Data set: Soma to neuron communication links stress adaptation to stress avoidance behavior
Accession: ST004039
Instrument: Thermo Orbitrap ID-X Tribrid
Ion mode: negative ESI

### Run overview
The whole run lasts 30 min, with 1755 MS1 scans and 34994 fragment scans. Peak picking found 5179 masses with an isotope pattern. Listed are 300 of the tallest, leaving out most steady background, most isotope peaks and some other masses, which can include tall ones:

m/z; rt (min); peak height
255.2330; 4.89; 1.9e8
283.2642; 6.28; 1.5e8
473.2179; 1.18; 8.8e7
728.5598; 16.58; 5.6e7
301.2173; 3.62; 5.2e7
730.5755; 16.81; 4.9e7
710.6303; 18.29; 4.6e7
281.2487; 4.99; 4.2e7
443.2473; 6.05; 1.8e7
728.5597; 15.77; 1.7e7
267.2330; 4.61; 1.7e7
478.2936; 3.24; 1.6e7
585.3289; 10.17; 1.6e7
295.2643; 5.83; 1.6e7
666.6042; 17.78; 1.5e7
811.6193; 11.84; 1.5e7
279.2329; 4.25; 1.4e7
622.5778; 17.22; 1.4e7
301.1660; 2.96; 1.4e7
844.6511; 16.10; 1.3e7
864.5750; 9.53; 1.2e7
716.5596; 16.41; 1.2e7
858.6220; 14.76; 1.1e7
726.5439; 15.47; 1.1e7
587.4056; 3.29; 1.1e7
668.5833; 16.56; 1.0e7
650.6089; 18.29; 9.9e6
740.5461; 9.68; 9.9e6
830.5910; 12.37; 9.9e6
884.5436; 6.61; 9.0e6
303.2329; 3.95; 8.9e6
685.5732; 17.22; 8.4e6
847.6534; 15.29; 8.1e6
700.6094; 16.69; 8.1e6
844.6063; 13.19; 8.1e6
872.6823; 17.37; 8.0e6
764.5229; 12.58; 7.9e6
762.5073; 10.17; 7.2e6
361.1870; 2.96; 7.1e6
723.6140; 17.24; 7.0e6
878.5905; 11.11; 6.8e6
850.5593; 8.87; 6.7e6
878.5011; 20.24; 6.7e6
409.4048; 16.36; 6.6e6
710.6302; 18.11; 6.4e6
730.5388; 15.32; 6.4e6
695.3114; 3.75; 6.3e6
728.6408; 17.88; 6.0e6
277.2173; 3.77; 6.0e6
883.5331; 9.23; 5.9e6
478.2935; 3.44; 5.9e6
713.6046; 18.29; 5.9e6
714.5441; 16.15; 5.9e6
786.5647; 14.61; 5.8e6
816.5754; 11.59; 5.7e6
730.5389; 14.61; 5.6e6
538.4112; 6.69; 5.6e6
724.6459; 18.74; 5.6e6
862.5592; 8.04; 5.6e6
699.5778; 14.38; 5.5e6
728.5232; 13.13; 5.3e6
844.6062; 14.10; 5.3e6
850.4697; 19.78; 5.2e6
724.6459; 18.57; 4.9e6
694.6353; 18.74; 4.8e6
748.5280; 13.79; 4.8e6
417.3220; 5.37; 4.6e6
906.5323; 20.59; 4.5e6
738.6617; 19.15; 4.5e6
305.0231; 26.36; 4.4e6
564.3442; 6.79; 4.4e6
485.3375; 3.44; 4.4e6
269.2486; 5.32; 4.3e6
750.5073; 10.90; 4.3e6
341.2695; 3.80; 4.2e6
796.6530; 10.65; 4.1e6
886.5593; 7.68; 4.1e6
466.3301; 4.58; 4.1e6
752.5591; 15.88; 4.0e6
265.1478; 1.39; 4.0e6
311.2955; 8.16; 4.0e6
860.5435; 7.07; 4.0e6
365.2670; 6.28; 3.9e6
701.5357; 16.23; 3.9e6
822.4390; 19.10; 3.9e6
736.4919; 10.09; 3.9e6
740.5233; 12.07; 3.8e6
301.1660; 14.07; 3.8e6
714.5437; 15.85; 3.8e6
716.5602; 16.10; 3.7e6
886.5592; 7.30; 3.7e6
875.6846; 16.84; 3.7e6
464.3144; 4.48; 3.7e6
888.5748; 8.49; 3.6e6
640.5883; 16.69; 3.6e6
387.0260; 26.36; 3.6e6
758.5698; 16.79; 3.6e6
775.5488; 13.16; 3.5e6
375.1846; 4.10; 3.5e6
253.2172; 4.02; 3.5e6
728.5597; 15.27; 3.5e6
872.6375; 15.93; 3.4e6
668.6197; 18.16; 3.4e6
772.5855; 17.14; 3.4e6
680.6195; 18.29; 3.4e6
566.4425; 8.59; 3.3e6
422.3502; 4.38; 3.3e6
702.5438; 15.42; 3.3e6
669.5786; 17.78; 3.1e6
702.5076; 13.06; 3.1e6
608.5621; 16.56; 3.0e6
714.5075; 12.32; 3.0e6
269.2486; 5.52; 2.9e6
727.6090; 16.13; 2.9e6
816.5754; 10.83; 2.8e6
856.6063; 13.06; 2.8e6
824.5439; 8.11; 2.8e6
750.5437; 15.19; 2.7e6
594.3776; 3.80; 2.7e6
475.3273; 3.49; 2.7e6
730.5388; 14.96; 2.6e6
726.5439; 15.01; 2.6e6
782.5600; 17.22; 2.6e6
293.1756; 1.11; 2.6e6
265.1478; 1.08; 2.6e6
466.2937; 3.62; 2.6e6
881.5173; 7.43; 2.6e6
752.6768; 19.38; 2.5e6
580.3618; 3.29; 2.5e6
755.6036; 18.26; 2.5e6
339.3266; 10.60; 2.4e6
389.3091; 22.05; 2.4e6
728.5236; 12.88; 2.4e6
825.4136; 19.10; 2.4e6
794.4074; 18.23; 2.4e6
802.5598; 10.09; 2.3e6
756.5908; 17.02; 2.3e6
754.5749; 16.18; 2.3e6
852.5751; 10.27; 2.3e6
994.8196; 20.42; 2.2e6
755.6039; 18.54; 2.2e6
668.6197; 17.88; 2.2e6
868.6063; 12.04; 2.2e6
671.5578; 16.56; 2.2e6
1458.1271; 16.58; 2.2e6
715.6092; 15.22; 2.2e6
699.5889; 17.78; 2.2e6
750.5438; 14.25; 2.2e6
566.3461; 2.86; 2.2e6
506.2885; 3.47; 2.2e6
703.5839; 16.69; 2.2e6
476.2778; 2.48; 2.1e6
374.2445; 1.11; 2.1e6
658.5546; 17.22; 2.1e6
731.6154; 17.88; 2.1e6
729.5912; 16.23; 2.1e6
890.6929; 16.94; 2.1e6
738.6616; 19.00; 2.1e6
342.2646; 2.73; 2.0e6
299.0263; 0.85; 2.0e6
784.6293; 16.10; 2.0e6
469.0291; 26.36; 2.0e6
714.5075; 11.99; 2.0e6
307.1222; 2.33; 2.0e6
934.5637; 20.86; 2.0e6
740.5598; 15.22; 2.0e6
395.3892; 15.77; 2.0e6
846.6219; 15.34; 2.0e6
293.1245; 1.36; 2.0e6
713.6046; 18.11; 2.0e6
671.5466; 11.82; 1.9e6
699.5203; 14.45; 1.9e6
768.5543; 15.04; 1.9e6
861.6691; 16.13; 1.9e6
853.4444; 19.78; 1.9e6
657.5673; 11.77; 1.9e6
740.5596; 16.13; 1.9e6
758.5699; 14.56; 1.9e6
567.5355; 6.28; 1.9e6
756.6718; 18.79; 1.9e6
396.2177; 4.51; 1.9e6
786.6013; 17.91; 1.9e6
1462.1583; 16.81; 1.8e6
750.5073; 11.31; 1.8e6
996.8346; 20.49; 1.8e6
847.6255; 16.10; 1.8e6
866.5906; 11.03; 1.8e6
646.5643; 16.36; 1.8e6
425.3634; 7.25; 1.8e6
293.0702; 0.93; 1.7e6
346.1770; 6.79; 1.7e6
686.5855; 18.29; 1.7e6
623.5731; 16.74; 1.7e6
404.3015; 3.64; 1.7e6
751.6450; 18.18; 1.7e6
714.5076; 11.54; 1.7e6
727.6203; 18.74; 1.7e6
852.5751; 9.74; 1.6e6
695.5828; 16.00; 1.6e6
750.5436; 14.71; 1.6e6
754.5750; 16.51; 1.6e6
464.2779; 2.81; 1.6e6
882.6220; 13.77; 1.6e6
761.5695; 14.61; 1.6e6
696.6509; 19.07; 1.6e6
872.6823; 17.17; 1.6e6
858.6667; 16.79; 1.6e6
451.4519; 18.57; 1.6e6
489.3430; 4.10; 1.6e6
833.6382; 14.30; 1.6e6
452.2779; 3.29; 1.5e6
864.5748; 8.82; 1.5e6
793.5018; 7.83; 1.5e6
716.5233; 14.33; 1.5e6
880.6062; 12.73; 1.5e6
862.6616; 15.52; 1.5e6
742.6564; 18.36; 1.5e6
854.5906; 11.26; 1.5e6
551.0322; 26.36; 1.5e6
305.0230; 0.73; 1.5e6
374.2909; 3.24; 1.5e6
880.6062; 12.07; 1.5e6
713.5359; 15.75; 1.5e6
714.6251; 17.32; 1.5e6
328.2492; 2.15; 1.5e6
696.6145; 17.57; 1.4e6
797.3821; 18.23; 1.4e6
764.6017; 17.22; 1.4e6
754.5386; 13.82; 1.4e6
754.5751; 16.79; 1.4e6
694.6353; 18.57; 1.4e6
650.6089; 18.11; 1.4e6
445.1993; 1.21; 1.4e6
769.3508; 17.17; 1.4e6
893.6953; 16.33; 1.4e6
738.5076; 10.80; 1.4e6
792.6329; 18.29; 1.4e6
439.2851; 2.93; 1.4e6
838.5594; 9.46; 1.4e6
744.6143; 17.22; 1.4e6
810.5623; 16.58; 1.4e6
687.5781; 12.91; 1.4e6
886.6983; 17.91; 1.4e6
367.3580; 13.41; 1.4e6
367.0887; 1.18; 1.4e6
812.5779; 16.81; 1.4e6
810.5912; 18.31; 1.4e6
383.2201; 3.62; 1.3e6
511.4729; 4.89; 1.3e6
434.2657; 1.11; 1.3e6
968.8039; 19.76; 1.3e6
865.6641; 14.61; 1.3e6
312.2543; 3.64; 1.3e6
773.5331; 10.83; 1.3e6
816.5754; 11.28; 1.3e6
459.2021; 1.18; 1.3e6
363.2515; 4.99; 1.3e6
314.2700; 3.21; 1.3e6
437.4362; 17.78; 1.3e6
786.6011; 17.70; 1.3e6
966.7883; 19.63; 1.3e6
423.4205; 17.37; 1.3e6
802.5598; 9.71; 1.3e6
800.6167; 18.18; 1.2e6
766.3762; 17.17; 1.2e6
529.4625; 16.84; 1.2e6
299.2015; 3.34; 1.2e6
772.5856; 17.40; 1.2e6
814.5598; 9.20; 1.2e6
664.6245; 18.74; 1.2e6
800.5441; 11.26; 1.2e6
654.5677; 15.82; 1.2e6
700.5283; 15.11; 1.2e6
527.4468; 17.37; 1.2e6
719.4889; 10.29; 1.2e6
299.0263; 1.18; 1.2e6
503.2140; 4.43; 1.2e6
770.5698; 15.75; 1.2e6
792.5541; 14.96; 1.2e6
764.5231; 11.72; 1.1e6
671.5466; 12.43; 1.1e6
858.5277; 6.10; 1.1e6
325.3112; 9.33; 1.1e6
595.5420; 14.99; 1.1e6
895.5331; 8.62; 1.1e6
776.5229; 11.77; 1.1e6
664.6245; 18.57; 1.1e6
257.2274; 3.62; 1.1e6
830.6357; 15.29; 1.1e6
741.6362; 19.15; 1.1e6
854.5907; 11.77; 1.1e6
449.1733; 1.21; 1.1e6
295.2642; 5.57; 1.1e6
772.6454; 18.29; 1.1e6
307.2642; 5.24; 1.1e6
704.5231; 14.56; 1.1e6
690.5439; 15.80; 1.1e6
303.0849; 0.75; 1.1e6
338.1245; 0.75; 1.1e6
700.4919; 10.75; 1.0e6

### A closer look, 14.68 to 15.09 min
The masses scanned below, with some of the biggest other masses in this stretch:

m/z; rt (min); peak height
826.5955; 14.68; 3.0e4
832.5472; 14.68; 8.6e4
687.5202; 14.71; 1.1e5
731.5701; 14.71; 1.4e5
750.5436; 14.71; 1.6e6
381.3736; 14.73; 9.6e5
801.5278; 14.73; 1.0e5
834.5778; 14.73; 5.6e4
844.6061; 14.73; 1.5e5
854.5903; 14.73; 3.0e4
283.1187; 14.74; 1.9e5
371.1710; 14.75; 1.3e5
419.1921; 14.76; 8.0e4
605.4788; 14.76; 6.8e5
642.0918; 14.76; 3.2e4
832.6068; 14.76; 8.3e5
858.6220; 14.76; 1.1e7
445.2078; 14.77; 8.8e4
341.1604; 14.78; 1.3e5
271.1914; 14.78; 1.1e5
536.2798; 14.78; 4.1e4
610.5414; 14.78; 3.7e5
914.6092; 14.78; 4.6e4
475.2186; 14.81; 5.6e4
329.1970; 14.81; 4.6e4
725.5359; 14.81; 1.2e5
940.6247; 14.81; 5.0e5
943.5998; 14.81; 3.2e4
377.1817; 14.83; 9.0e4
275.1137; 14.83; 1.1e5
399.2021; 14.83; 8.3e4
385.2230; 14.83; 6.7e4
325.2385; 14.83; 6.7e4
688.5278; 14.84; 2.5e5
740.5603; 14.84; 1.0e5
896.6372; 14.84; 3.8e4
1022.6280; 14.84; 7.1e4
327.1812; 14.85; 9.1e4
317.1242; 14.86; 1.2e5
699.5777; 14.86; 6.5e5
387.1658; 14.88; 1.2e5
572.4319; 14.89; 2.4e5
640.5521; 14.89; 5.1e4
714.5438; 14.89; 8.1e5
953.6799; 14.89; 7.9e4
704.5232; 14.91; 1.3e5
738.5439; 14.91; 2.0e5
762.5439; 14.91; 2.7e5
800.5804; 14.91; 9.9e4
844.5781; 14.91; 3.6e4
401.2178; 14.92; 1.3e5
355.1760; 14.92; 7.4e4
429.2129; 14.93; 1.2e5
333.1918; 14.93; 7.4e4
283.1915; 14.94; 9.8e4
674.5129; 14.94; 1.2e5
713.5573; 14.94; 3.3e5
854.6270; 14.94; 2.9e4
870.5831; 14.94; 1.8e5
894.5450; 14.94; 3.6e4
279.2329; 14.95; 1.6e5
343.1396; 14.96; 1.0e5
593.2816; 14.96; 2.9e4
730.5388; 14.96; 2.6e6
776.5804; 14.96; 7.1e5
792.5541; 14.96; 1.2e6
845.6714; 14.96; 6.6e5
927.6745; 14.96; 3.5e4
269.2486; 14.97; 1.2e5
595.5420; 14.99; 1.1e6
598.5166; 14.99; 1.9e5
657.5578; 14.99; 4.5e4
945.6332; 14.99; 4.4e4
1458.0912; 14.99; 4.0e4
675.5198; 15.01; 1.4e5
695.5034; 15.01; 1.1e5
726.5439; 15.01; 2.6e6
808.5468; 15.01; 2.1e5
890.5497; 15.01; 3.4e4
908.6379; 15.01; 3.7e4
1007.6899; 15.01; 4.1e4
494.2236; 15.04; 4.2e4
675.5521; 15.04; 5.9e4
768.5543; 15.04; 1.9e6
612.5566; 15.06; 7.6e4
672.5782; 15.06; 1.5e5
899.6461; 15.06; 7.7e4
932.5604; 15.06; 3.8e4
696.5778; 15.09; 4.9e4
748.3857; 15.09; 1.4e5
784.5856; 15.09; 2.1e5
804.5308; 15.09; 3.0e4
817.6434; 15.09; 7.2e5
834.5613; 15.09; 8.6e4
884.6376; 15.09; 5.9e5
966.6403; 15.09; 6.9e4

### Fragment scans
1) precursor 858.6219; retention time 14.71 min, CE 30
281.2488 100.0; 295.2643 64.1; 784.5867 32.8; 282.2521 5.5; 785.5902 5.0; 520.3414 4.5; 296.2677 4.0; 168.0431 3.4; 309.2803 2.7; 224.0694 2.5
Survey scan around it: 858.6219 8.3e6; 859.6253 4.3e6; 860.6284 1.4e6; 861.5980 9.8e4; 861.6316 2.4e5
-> Fragments are those of a phosphatidylcholine. Mass fits PC 18:1_19:1, C45H86NO8P, as [M+CH3COO]-.
Peaks: m/z 281.2488 C18H33O2-; m/z 295.2643 C19H35O2-; m/z 520.3414 C26H51NO7P-; m/z 784.5867 C44H83NO8P- loss of C3H6O2

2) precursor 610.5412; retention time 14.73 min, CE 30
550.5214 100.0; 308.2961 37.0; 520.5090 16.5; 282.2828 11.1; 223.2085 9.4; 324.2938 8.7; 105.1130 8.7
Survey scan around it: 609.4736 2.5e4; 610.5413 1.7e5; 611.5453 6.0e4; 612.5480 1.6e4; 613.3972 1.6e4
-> C37H72NO5-; most likely C35H69NO3 as [M+CH3COO]-. No structure assigned.
Peaks: m/z 308.2961 C20H38NO-; m/z 520.5090 C34H66NO2- loss of C3H6O3; m/z 550.5214 C35H68NO3- loss of C2H4O2

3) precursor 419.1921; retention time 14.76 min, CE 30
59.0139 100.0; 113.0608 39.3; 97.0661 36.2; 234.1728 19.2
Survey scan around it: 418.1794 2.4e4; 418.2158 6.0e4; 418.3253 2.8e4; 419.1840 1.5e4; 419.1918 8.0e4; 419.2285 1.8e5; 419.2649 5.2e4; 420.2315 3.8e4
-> The ion is C19H31O10-. A better scan would help confirm this. The spectrum may be mixed.
Peaks: m/z 59.0139 C2H3O2-; m/z 97.0661 C6H9O-; m/z 113.0608 C6H9O2-

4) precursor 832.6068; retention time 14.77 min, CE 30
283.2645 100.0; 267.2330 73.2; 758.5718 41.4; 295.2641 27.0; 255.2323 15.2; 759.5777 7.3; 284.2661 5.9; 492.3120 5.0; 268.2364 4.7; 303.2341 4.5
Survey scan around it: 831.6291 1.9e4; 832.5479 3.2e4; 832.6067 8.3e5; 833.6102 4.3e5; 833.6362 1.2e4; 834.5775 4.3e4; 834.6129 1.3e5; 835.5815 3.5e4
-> phosphatidylcholine; PC 17:1_18:0; C43H84NO8P; [M+CH3COO]-.
Peaks: m/z 255.2323 C16H31O2-; m/z 267.2330 C17H31O2-; m/z 283.2645 C18H35O2-; m/z 295.2641 C19H35O2-; m/z 758.5718 C42H81NO8P- loss of C3H6O2

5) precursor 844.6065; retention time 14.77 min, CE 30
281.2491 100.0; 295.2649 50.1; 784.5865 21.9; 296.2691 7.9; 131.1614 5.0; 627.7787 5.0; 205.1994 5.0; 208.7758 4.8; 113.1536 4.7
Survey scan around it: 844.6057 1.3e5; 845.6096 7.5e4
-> Level 3: PC 18:1_19:1 | C45H86NO8P | [M+HCOO]-.
Peaks: m/z 281.2491 C18H33O2-; m/z 295.2649 C19H35O2-; m/z 784.5865 C44H83NO8P- loss of C2H4O2

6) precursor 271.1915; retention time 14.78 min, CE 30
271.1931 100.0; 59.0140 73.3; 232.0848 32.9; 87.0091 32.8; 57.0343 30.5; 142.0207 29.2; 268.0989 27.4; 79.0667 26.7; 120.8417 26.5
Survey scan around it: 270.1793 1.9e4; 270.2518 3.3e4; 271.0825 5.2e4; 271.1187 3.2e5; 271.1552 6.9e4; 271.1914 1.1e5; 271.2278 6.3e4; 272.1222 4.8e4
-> Tentative composition C15H27O4-. The spectrum may be mixed.

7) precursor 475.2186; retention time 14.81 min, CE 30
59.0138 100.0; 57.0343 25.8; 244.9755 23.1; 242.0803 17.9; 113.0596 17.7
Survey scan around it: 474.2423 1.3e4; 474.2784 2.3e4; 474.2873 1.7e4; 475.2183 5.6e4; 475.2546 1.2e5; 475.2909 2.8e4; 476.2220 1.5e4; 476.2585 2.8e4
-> Tentative composition C22H35O11-. A better scan would help confirm this. The spectrum may be mixed.
Peaks: m/z 57.0343 C3H5O-; m/z 59.0138 C2H3O2-; m/z 242.0803 C11H14O6-•

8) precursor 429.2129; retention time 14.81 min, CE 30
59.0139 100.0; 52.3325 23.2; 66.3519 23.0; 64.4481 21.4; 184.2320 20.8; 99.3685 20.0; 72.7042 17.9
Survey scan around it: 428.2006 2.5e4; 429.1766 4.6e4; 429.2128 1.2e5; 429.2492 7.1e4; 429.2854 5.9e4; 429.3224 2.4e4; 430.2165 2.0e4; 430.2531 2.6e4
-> The ion is C21H33O9-. A better scan would help confirm this. Much of the strong signal is not assigned to this ion. The spectrum may be mixed.

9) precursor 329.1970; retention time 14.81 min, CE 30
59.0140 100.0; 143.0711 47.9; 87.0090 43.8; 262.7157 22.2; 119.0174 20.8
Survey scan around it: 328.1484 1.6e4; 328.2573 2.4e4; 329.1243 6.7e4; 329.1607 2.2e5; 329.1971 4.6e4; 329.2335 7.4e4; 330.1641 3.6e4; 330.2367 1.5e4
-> Tentative composition C17H29O6-. The spectrum may be mixed.
Peaks: m/z 59.0140 C2H3O2-; m/z 87.0090 C3H3O3-; m/z 143.0711 C7H11O3-

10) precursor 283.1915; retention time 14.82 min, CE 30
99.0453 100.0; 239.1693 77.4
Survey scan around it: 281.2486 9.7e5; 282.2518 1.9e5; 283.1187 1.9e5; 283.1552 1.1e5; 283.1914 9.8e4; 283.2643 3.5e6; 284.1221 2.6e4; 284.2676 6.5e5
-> C16H27O4-; most likely C16H28O4 as [M-H]-. No structure assigned. The spectrum may be mixed.
Peaks: m/z 99.0453 C5H7O2-

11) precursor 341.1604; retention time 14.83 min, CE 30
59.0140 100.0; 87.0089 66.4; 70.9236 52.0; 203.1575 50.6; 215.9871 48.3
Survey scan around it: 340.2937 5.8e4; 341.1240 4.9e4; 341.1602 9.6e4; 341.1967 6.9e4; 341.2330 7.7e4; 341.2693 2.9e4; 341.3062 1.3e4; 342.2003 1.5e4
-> Tentative composition C17H25O7-. The spectrum may be mixed.
Peaks: m/z 59.0140 C2H3O2-; m/z 87.0089 C3H3O3-

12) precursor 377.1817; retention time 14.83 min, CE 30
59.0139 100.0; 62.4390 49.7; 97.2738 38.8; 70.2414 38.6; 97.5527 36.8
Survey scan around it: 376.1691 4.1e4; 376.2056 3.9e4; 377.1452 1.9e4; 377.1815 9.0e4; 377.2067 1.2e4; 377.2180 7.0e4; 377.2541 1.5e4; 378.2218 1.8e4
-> The ion is C17H29O9-. A better scan would help confirm this. Much of the strong signal is not assigned to this ion. The spectrum may be mixed.

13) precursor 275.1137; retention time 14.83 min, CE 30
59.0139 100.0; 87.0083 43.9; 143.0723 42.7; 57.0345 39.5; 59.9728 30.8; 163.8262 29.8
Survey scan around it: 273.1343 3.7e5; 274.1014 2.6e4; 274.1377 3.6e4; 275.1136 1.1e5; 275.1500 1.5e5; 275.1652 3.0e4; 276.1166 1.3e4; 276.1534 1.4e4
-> Tentative composition C12H19O7-. The spectrum may be mixed.
Peaks: m/z 57.0345 C3H5O-; m/z 59.0139 C2H3O2-; m/z 87.0083 C3H3O3-; m/z 143.0723 C7H11O3-

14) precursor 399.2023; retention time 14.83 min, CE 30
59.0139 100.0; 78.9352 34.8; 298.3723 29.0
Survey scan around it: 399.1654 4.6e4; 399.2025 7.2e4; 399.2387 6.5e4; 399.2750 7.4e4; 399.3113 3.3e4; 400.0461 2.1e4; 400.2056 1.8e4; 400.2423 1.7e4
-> Tentative composition C20H31O8-. The spectrum may be mixed.
Peaks: m/z 59.0139 C2H3O2-

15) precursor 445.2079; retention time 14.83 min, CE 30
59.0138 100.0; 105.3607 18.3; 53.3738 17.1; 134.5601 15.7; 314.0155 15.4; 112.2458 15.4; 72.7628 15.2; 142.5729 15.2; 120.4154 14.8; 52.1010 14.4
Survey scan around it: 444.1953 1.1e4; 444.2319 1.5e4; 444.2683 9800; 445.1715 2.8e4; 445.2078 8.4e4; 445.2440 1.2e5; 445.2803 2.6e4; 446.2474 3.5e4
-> Tentative composition C21H33O10-. A better scan would help confirm this. Much of the strong signal is not assigned to this ion. The spectrum may be mixed.

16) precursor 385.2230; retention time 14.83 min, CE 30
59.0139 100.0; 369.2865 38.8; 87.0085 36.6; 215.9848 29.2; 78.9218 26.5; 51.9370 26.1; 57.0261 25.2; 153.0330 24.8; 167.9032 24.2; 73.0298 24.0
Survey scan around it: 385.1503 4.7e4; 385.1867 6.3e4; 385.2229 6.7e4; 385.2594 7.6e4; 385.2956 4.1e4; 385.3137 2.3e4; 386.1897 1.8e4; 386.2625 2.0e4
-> Tentative composition C20H33O7-. A better scan would help confirm this. Much of the strong signal is not assigned to this ion. The spectrum may be mixed.

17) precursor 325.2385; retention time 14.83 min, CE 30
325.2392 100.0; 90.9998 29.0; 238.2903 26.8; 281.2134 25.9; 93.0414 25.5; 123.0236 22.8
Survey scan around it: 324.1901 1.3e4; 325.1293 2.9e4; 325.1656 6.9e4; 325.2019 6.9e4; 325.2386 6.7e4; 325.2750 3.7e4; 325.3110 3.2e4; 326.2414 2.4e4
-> Tentative composition C19H33O4-. A better scan would help confirm this. The spectrum may be mixed.

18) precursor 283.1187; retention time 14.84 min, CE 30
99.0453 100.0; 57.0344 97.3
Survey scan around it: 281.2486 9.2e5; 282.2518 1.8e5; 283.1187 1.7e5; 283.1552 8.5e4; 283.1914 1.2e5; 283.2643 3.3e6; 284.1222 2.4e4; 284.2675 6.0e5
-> Tentative composition C14H19O6-. The spectrum may be mixed.
Peaks: m/z 57.0344 C3H5O-; m/z 99.0453 C5H7O2-

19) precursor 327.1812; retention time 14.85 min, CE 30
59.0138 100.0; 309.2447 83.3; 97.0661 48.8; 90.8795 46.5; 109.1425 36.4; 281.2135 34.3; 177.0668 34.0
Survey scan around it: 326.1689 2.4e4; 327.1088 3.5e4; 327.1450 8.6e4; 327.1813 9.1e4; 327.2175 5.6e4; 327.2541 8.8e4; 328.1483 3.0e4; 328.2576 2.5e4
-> The ion is C17H27O6-. A better scan would help confirm this. The spectrum may be mixed.

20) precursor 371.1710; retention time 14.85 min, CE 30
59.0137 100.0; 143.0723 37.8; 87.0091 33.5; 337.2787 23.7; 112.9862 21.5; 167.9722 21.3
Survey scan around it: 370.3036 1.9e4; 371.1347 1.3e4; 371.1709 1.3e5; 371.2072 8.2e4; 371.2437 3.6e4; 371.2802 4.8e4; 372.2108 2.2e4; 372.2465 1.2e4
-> The ion is C18H27O8-. A better scan would help confirm this. The spectrum may be mixed.
Peaks: m/z 59.0137 C2H3O2-; m/z 87.0091 C3H3O3-; m/z 143.0723 C7H11O3-

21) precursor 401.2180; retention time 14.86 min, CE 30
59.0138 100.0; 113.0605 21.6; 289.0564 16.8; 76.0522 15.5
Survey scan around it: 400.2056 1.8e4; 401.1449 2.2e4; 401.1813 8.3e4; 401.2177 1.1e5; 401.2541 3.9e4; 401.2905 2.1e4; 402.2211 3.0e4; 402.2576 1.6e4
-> Tentative composition C20H33O8-. The spectrum may be mixed.
Peaks: m/z 59.0138 C2H3O2-; m/z 113.0605 C6H9O2-

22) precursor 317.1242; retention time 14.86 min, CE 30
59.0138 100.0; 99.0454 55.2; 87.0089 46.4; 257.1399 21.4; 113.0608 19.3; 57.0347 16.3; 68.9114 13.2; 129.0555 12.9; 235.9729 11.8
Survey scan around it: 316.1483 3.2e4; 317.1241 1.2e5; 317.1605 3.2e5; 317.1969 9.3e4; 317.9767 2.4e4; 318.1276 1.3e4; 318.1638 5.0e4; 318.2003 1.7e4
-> Tentative composition C14H21O8-. The spectrum may be mixed.
Peaks: m/z 57.0347 C3H5O-; m/z 59.0138 C2H3O2-; m/z 87.0089 C3H3O3-; m/z 99.0454 C5H7O2-; m/z 113.0608 C6H9O2-; m/z 129.0555 C6H9O3-

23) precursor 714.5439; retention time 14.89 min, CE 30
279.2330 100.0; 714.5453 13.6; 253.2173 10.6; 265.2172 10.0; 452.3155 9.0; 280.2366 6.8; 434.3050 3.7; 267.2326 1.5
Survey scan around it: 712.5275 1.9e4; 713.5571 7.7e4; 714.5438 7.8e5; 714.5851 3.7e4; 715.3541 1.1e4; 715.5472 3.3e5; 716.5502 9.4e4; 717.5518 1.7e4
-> C40H77NO7P-; most likely C40H78NO7P as [M-H]-. No structure assigned. Likely class: Glycerophospholipids.
Peaks: m/z 253.2173 C16H29O2-; m/z 265.2172 C17H29O2-; m/z 279.2330 C18H31O2-; m/z 452.3155 C22H47NO6P-; m/z 714.5453 C40H77NO7P- (precursor)

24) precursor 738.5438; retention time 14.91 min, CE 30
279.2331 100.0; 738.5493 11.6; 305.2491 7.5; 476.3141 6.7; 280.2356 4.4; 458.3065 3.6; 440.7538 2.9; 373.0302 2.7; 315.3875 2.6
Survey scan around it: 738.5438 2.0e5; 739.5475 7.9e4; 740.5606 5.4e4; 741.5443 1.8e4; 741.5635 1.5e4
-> Tentative composition C42H77NO7P-.
Peaks: m/z 279.2331 C18H31O2-; m/z 305.2491 C20H33O2-; m/z 476.3141 C24H47NO6P-; m/z 738.5493 C42H77NO7P- (precursor)

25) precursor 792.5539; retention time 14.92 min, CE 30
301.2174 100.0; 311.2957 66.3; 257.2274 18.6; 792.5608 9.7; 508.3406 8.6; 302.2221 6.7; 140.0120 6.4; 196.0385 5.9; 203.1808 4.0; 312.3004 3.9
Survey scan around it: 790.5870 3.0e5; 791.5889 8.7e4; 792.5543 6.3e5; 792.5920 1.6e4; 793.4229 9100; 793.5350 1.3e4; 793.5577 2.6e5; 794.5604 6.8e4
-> The fragments point to phosphatidylethanolamine: PE 20:0_20:5, C45H80NO8P, [M-H]-.
Peaks: m/z 140.0120 C2H7NO4P-; m/z 196.0385 C5H11NO5P-; m/z 257.2274 C19H29-; m/z 301.2174 C20H29O2-; m/z 311.2957 C20H39O2-; m/z 508.3406 C25H51NO7P-; m/z 792.5608 C45H79NO8P- (precursor)

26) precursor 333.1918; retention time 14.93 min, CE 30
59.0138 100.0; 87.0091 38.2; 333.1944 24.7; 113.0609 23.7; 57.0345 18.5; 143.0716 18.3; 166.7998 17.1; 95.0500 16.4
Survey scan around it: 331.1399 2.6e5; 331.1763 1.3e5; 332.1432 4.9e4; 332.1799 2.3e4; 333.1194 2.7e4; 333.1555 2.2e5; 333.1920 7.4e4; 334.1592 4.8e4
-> Tentative composition C16H29O7-. A better scan would help confirm this. The spectrum may be mixed.
Peaks: m/z 57.0345 C3H5O-; m/z 59.0138 C2H3O2-; m/z 87.0091 C3H3O3-; m/z 95.0500 C6H7O-; m/z 113.0609 C6H9O2-; m/z 143.0716 C7H11O3-; m/z 333.1944 C16H29O7- (precursor)

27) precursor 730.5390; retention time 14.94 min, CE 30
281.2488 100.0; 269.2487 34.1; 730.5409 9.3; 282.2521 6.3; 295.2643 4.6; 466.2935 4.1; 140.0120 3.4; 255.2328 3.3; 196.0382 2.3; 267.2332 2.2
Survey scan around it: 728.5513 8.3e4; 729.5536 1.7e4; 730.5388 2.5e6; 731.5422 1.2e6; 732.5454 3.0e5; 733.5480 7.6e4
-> Lipid: PE 17:0_18:1 (C40H78NO8P, [M-H]-).
Peaks: m/z 269.2487 C17H33O2-; m/z 281.2488 C18H33O2-; m/z 295.2643 C19H35O2-; m/z 466.2935 C22H45NO7P-; m/z 730.5409 C40H77NO8P- (precursor)

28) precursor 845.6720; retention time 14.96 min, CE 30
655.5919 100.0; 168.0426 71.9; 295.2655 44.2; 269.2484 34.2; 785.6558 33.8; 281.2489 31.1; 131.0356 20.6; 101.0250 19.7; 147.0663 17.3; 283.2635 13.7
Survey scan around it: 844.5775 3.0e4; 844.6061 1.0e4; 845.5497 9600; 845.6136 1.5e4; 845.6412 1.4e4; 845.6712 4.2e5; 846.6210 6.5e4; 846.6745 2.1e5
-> Lipid: SM 41:1;O2 (C46H93N2O6P, [M+HCOO]-). Only the total of carbons and double bonds is known.
Peaks: m/z 101.0250 C4H5O3-; m/z 131.0356 C5H7O4-; m/z 147.0663 C6H11O4-; m/z 168.0426 C4H11NO4P-; m/z 269.2484 C17H33O2-; m/z 281.2489 C18H33O2-; m/z 283.2635 C18H35O2-; m/z 655.5919 C39H80N2O3P-; m/z 785.6558 C45H90N2O6P- loss of C2H4O2

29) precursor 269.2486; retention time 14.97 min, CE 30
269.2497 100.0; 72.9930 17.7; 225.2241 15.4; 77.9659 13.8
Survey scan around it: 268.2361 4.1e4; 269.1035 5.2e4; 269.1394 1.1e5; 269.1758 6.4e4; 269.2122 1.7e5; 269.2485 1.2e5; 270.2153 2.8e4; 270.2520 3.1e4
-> Tentative composition C17H33O2-. Possibly formed in the source. The spectrum may be mixed.

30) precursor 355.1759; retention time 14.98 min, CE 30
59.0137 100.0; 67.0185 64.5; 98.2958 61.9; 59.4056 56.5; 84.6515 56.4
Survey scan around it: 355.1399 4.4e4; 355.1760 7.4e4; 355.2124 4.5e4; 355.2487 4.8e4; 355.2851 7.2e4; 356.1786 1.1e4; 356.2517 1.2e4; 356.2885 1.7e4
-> The ion is C18H27O7-. This ion alone may not settle the call. The spectrum may be mixed.

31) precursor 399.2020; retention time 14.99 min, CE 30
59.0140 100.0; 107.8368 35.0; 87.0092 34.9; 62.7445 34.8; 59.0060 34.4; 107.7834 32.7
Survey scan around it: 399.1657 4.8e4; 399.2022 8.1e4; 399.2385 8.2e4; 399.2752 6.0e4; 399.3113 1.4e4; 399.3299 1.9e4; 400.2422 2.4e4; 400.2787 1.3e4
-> The ion is C20H31O8-. Much of the strong signal is not assigned to this ion. The spectrum may be mixed.

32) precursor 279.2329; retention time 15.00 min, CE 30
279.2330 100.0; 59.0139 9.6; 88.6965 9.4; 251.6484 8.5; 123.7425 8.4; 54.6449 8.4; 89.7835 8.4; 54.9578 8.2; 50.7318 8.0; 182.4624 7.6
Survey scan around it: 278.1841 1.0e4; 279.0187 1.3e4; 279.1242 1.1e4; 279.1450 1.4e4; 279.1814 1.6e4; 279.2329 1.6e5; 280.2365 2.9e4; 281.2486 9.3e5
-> The ion is C18H31O2-. This ion alone may not settle the call.

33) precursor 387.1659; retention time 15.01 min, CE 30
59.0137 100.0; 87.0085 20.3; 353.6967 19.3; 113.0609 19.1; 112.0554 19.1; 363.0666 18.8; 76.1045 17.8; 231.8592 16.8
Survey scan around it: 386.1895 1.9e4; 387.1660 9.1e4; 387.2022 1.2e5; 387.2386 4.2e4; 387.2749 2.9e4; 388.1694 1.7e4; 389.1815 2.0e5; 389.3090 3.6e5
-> The ion is C18H27O9-. A better scan would help confirm this. The spectrum may be mixed.
Peaks: m/z 59.0137 C2H3O2-; m/z 87.0085 C3H3O3-; m/z 113.0609 C6H9O2-

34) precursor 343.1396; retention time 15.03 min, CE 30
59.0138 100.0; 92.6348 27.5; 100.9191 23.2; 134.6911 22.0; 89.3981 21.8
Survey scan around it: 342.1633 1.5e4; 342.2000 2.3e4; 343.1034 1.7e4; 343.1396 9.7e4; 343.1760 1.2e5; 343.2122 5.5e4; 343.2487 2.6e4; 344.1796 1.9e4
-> The ion is C16H23O8-. A better scan would help confirm this. The spectrum may be mixed.
Peaks: m/z 59.0138 C2H3O2-

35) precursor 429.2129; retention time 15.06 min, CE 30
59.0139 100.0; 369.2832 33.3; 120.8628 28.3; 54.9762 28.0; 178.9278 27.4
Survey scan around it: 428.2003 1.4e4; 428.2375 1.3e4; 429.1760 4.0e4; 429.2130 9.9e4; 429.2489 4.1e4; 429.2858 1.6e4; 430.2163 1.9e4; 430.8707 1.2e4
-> Tentative composition C21H33O9-. A better scan would help confirm this. Much of the strong signal is not assigned to this ion. The spectrum may be mixed.

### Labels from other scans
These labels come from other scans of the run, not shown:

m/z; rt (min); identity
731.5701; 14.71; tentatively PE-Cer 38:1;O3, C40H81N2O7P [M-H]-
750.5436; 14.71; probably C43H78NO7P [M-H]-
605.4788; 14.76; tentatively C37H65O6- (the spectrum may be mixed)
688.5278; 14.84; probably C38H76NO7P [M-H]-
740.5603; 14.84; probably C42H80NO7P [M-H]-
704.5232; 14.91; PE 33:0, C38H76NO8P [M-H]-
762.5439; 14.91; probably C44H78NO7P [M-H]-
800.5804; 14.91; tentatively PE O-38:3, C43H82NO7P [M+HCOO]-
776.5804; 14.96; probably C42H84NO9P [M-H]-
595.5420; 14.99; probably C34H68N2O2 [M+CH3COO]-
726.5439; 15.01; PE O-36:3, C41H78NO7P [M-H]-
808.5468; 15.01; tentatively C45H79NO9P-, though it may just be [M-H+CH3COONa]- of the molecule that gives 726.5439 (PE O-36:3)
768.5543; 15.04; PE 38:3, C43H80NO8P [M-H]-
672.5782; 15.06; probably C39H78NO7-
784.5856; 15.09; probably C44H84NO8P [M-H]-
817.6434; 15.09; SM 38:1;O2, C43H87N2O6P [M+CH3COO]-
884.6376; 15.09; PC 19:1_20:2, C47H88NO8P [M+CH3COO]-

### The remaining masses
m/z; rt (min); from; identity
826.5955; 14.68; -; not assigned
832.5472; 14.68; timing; probably [M-H+CH3COONa]- of the molecule that gives 750.5436 (C43H78NO7P)
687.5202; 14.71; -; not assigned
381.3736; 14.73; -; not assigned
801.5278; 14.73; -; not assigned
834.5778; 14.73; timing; probably [M+Cl]- of the molecule that gives 858.6220 (PC 18:1_19:1)
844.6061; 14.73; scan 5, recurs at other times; PC 18:1_19:1, C45H86NO8P [M+HCOO]- (perhaps background, or a peak's tail)
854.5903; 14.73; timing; probably [M-H+CH3COONa]- of the molecule that gives 832.6068 (PC 17:1_18:0)
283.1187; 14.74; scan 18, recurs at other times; tentatively C14H19O6- (the spectrum may be mixed) (perhaps background, or a peak's tail)
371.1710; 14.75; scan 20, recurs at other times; probably C18H27O8- (the spectrum may be mixed) (perhaps background, or a peak's tail)
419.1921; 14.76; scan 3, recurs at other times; probably C19H31O10- (the spectrum may be mixed) (perhaps background, or a peak's tail)
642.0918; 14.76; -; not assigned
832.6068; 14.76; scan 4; PC 17:1_18:0, C43H84NO8P [M+CH3COO]-
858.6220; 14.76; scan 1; PC 18:1_19:1, C45H86NO8P [M+CH3COO]-
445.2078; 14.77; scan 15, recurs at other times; tentatively C21H33O10- (the spectrum may be mixed) (perhaps background, or a peak's tail)
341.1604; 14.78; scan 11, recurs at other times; tentatively C17H25O7- (the spectrum may be mixed) (perhaps background, or a peak's tail)
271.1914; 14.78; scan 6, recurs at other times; tentatively C15H27O4- (the spectrum may be mixed) (perhaps background, or a peak's tail)
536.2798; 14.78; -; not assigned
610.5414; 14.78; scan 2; probably C35H69NO3 [M+CH3COO]-
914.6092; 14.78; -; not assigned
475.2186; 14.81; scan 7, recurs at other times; tentatively C22H35O11- (the spectrum may be mixed) (perhaps background, or a peak's tail)
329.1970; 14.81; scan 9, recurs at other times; tentatively C17H29O6- (the spectrum may be mixed) (perhaps background, or a peak's tail)
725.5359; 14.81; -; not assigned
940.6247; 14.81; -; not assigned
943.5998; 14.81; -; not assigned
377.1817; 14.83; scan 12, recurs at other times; probably C17H29O9- (the spectrum may be mixed) (perhaps background, or a peak's tail)
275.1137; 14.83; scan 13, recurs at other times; tentatively C12H19O7- (the spectrum may be mixed) (perhaps background, or a peak's tail)
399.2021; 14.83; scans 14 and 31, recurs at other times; tentatively C20H31O8- (the spectrum may be mixed) (perhaps background, or a peak's tail)
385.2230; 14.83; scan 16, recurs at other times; tentatively C20H33O7- (the spectrum may be mixed) (perhaps background, or a peak's tail)
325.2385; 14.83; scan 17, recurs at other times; tentatively C19H33O4- (the spectrum may be mixed) (perhaps background, or a peak's tail)
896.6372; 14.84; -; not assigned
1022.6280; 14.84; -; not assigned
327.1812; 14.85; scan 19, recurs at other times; probably C17H27O6- (the spectrum may be mixed) (perhaps background, or a peak's tail)
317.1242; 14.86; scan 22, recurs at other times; tentatively C14H21O8- (the spectrum may be mixed) (perhaps background, or a peak's tail)
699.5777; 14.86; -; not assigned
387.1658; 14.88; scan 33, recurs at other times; probably C18H27O9- (the spectrum may be mixed) (perhaps background, or a peak's tail)
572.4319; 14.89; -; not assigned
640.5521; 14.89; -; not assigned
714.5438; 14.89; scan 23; probably C40H78NO7P [M-H]-
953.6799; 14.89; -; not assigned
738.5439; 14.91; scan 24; tentatively C42H77NO7P-
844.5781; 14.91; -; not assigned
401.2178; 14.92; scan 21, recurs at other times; tentatively C20H33O8- (the spectrum may be mixed) (perhaps background, or a peak's tail)
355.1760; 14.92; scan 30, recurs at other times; probably C18H27O7- (the spectrum may be mixed) (perhaps background, or a peak's tail)
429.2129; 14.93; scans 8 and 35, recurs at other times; probably C21H33O9- (the spectrum may be mixed) (perhaps background, or a peak's tail)
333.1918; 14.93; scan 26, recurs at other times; tentatively C16H29O7- (the spectrum may be mixed) (perhaps background, or a peak's tail)
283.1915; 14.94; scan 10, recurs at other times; probably C16H28O4 [M-H]- (the spectrum may be mixed) (perhaps background, or a peak's tail)
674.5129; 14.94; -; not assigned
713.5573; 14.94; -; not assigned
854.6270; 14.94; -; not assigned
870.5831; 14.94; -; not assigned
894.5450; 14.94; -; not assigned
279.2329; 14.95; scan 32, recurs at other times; probably C18H31O2- (perhaps background, or a peak's tail)
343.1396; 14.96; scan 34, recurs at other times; probably C16H23O8- (the spectrum may be mixed) (perhaps background, or a peak's tail)
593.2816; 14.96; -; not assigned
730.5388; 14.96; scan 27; PE 17:0_18:1, C40H78NO8P [M-H]-
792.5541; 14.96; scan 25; PE 20:0_20:5, C45H80NO8P [M-H]-
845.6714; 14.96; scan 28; SM 41:1;O2, C46H93N2O6P [M+HCOO]-
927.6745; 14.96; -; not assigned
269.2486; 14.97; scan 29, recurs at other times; tentatively C17H33O2- (the spectrum may be mixed) (perhaps background, or a peak's tail)
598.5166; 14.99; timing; probably [M+NO3]- of the molecule that gives 595.5420 (C34H68N2O2)
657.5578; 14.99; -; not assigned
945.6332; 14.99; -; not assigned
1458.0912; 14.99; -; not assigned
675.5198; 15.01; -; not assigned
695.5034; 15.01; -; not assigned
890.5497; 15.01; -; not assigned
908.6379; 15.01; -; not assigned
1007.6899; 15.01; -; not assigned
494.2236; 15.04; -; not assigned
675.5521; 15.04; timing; probably [M+NO3]- of the molecule that gives 672.5782 (C37H75NO5)
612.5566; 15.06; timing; probably [M-H]- of the molecule that gives 672.5782 (C37H75NO5)
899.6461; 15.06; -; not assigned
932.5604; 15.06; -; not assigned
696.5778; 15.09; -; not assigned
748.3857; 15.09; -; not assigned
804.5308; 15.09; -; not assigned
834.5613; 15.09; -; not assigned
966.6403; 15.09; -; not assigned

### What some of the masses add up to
- At 14.71 min, 2 masses probably come from one molecule, C43H78NO7P: 750.5436 [M-H]- and 832.5472 [M-H+CH3COONa]-.
- At 14.76 min, 2 masses probably come from one molecule, PC 18:1_19:1 (C45H86NO8P): 858.6220 [M+CH3COO]- and 834.5778 [M+Cl]-.
- At 14.76 min, 2 masses probably come from one molecule, PC 17:1_18:0 (C43H84NO8P): 832.6068 [M+CH3COO]- and 854.5903 [M-H+CH3COONa]-.
- At 14.99 min, 2 masses probably come from one molecule, C34H68N2O2: 595.5420 [M+CH3COO]- and 598.5166 [M+NO3]-.
- At 15.06 min, 3 masses probably come from one molecule, C37H75NO5: 672.5782 [M+CH3COO]-, 612.5566 [M-H]- and 675.5521 [M+NO3]-.